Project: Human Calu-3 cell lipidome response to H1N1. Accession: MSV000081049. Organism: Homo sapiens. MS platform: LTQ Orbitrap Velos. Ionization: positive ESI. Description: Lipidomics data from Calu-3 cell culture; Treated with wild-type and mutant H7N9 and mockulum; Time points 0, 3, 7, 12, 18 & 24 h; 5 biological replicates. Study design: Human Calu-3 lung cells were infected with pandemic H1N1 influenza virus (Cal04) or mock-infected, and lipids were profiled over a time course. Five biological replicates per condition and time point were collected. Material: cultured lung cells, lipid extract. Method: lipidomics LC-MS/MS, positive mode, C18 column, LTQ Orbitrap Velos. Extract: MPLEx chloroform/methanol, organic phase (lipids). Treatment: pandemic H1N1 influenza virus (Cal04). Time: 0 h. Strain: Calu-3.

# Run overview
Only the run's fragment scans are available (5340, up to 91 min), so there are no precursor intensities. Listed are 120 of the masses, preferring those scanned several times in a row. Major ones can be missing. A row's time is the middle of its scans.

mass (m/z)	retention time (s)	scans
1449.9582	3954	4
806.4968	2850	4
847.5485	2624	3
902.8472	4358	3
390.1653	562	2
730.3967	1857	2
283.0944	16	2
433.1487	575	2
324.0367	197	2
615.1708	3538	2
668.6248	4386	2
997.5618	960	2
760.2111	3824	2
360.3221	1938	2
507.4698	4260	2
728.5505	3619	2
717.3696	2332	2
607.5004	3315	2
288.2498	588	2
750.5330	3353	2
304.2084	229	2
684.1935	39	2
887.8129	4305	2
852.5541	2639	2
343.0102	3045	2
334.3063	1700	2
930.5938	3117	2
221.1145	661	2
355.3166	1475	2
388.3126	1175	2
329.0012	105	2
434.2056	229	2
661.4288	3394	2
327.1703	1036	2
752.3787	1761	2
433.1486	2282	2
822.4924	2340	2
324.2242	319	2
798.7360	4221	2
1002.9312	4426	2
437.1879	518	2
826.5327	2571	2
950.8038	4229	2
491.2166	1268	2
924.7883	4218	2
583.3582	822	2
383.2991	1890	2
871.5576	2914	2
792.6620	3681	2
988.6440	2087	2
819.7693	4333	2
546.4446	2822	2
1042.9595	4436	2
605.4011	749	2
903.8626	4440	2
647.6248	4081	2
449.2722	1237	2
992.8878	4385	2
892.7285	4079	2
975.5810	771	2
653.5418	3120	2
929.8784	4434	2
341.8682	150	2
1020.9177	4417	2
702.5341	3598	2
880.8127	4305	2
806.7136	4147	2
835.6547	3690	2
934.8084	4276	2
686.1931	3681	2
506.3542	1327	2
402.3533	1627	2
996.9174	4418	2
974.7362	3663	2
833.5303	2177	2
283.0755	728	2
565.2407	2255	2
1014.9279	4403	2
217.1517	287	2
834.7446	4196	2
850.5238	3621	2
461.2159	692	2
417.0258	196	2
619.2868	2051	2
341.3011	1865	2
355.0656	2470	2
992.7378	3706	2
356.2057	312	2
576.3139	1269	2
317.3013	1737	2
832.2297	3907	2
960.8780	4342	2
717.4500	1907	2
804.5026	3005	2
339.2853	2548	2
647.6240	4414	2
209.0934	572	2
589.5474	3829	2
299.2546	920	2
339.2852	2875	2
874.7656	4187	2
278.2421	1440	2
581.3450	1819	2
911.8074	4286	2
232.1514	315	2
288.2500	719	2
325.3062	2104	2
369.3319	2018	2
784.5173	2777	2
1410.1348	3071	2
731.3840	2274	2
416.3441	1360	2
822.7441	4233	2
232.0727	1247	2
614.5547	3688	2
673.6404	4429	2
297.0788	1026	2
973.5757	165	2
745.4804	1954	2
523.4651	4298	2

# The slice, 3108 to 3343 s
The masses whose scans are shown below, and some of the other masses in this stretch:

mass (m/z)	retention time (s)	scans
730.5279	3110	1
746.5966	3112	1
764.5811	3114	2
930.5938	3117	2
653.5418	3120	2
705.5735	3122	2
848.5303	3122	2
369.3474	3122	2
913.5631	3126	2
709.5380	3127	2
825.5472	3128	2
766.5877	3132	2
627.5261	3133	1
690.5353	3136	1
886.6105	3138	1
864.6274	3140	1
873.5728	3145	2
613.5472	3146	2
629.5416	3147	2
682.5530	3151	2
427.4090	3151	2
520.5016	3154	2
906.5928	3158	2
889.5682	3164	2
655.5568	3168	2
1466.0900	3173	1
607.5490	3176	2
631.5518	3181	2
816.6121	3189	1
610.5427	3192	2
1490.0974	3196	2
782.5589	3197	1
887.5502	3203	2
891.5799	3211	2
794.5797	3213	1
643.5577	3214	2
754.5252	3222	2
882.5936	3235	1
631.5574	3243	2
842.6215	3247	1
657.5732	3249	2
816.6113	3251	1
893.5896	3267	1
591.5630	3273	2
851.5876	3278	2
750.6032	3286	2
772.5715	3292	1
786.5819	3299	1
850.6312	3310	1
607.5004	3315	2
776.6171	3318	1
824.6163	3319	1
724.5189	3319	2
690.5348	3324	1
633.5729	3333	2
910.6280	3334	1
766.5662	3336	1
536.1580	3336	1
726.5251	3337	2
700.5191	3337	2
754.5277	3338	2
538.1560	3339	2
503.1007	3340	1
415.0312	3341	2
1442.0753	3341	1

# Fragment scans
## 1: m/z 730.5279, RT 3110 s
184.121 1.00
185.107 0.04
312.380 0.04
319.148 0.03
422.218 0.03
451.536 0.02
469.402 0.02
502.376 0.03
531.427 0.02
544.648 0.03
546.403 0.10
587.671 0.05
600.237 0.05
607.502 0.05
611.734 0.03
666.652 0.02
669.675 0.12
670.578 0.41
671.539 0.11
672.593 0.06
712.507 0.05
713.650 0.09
Tentative composition C38H76NNaO8P+. What was isolated is the M+2 isotope of that ion.

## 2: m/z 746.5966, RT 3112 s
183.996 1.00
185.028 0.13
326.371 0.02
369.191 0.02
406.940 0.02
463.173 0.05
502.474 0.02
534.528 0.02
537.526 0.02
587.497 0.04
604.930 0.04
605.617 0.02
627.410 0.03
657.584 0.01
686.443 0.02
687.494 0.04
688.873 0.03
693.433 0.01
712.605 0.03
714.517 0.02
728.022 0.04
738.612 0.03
Candidate ion formulas, none certain: C42H86NO5P2+, score 0.14. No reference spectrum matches.

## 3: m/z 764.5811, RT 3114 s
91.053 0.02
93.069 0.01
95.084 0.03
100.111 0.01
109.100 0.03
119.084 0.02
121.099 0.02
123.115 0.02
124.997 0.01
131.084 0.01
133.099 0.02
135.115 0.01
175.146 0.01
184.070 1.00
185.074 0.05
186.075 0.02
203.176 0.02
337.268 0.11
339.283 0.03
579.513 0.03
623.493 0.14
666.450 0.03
Tentative composition C41H83NO9P+. This scan alone may not settle the call.

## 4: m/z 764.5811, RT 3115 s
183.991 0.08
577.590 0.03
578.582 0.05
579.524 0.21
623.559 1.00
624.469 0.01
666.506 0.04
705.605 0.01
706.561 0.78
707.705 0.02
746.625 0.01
Tentative composition C41H83NO9P+.
Assigned peaks: m/z 623.559 C39H75O5+

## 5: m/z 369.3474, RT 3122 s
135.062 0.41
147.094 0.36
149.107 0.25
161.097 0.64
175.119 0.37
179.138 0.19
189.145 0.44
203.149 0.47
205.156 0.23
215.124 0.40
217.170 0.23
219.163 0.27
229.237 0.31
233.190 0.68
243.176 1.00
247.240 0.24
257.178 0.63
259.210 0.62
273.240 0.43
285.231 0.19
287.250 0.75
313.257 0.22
Low-mass fragments fit 149.107 C9H13N2+. No confident formula. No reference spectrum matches.

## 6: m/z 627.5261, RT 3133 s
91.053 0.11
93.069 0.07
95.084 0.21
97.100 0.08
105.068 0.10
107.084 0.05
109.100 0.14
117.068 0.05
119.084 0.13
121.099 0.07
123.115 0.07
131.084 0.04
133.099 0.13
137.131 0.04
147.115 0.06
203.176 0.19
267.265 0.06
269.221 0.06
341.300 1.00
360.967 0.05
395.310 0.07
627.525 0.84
Tentative composition C41H69O4+. What was isolated is the M+2 isotope of that ion.

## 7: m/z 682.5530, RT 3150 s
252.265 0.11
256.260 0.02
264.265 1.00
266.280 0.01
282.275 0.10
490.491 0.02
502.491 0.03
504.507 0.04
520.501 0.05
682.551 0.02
Reads as inorganic or metal-containing ion. This scan alone may not settle the call.

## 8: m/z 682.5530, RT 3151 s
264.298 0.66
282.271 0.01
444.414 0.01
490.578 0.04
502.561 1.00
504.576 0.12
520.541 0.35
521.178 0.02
Reads as inorganic or metal-containing ion.

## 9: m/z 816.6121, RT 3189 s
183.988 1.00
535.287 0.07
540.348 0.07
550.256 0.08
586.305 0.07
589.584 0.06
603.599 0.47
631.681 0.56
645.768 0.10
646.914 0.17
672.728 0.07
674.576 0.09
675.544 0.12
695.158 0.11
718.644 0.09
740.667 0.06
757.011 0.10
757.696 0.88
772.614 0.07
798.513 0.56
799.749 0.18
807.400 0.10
Tentative composition C45H87NO9P+. This scan alone may not settle the call.

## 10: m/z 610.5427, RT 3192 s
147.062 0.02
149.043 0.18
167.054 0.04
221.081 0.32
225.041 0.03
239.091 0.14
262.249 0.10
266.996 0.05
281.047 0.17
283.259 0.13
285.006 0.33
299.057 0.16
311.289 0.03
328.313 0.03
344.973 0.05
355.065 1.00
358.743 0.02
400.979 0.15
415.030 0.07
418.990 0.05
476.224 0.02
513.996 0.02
Reads as siloxane background ion.

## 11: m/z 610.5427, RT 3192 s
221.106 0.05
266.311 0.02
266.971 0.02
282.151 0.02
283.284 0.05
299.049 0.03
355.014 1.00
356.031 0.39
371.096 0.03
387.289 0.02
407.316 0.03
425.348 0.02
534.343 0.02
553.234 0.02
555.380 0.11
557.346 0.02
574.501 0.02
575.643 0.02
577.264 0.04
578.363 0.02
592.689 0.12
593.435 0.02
Reads as siloxane background ion. This scan alone may not settle the call.

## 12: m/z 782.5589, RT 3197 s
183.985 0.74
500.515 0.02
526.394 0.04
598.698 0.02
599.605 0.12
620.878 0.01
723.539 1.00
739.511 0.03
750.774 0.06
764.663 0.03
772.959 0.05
Tentative composition C42H80NNaO8P+. What was isolated is the M+2 isotope of that ion.

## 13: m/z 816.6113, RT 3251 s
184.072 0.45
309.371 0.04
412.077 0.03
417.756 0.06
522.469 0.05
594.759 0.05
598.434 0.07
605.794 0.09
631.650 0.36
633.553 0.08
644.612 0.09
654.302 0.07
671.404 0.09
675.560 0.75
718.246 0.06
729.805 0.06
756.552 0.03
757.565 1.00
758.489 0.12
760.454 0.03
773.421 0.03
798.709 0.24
Tentative composition C45H87NO9P+.

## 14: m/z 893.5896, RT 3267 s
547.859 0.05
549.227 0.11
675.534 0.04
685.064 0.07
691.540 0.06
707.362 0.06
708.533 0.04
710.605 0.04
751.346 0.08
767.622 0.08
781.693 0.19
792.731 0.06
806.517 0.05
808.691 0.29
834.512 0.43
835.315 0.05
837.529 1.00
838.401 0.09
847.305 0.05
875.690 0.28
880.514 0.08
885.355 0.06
Precursor loses C4H8 to 837.529, C3H9N to 834.512. No confident formula. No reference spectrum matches.

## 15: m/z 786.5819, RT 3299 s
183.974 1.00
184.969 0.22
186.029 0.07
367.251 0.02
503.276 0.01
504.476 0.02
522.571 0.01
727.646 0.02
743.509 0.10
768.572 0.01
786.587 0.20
Tentative composition C44H83NO8P+. What was isolated is the M+2 isotope of that ion.

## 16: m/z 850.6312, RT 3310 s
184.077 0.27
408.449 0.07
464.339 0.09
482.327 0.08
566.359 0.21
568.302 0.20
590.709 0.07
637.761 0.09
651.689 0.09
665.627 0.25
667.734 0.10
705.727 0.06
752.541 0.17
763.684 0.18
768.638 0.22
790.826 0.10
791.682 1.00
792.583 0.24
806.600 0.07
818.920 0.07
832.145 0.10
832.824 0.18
Tentative composition C49H89NO8P+.

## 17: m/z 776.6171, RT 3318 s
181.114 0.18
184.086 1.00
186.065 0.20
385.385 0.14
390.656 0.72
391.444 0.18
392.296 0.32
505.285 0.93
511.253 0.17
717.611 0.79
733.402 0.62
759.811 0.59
Tentative composition C43H87NO8P+. This scan alone may not settle the call.

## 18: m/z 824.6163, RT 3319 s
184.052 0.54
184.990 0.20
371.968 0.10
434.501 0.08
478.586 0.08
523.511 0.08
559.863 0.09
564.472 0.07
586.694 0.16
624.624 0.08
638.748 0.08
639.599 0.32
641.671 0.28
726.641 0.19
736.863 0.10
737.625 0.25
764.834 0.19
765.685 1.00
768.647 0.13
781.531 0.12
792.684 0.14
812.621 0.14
Tentative composition C47H87NO8P+.

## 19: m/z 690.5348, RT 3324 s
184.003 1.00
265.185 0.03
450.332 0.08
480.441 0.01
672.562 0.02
Candidate ion formulas, none certain: C38H78NO5P2+, score 0.24. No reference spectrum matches.

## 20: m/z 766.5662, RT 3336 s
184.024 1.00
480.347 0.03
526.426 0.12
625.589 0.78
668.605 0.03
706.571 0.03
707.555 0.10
Tentative composition C44H79NO7P+. What was isolated is the M+2 isotope of that ion.

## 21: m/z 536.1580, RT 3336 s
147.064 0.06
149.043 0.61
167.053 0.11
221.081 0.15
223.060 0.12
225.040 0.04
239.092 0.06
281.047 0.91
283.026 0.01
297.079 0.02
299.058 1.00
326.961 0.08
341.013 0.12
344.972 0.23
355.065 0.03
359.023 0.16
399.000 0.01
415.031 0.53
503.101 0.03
Reads as siloxane background ion.

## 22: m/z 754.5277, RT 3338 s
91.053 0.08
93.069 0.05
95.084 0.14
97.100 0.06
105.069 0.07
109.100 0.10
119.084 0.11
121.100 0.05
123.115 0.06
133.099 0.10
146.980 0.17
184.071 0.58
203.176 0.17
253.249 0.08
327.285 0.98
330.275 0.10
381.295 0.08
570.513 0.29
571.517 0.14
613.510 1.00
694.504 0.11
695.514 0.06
Precursor loses C2H4O2 to 694.504, C2H8NO4P to 613.510. No confident formula. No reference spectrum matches.

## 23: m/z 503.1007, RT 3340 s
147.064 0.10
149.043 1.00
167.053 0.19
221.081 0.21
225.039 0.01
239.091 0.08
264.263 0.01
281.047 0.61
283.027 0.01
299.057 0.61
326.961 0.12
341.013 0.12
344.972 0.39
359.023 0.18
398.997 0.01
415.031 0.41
Reads as siloxane background ion.

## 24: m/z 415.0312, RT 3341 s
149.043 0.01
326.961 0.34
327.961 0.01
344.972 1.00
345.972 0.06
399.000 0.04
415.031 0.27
Reads as inorganic or metal-containing ion.

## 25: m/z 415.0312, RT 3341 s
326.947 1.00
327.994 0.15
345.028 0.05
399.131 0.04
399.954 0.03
Reads as inorganic or metal-containing ion. This scan alone may not settle the call.

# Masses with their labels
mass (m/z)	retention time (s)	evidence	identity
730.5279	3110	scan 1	perhaps an isotope peak of C38H76NNaO8P+
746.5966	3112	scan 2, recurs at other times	not assigned (perhaps background, or a peak's tail)
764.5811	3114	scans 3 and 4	tentatively C41H83NO9P+
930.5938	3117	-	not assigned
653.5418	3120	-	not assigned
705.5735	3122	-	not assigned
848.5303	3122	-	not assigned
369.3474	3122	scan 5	not assigned
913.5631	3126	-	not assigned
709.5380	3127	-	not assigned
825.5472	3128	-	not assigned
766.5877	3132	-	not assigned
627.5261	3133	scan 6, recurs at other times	perhaps an isotope peak of C41H69O4+ (perhaps background, or a peak's tail)
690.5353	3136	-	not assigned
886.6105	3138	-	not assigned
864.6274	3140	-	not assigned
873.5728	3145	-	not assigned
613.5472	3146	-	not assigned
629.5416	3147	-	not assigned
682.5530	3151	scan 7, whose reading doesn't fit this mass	not assigned
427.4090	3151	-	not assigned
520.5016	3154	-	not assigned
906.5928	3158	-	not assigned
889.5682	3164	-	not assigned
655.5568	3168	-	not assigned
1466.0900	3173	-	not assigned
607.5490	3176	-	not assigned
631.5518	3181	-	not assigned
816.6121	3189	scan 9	tentatively C45H87NO9P+
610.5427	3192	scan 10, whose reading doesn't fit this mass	not assigned
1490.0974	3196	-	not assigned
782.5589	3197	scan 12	perhaps an isotope peak of C42H80NNaO8P+
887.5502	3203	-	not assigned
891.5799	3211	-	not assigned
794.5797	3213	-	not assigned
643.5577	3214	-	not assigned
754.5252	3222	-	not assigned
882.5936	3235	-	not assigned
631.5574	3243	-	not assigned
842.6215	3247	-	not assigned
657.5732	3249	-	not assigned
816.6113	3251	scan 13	tentatively C45H87NO9P+
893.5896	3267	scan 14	not assigned
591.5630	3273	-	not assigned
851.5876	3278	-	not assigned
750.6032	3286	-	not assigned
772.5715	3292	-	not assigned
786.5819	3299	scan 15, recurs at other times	perhaps an isotope peak of C44H83NO8P+ (perhaps background, or a peak's tail)
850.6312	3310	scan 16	tentatively C49H89NO8P+
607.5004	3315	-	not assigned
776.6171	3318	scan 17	tentatively C43H87NO8P+
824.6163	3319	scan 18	tentatively C47H87NO8P+
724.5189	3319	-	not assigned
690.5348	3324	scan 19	not assigned
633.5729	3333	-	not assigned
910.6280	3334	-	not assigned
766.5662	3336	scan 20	perhaps an isotope peak of C44H79NO7P+
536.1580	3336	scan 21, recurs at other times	probably a siloxane background ion (perhaps background, or a peak's tail)
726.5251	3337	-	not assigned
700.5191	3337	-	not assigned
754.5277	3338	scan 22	not assigned
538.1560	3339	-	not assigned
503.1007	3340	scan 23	probably a siloxane background ion
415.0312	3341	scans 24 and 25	probably an inorganic or metal-containing ion
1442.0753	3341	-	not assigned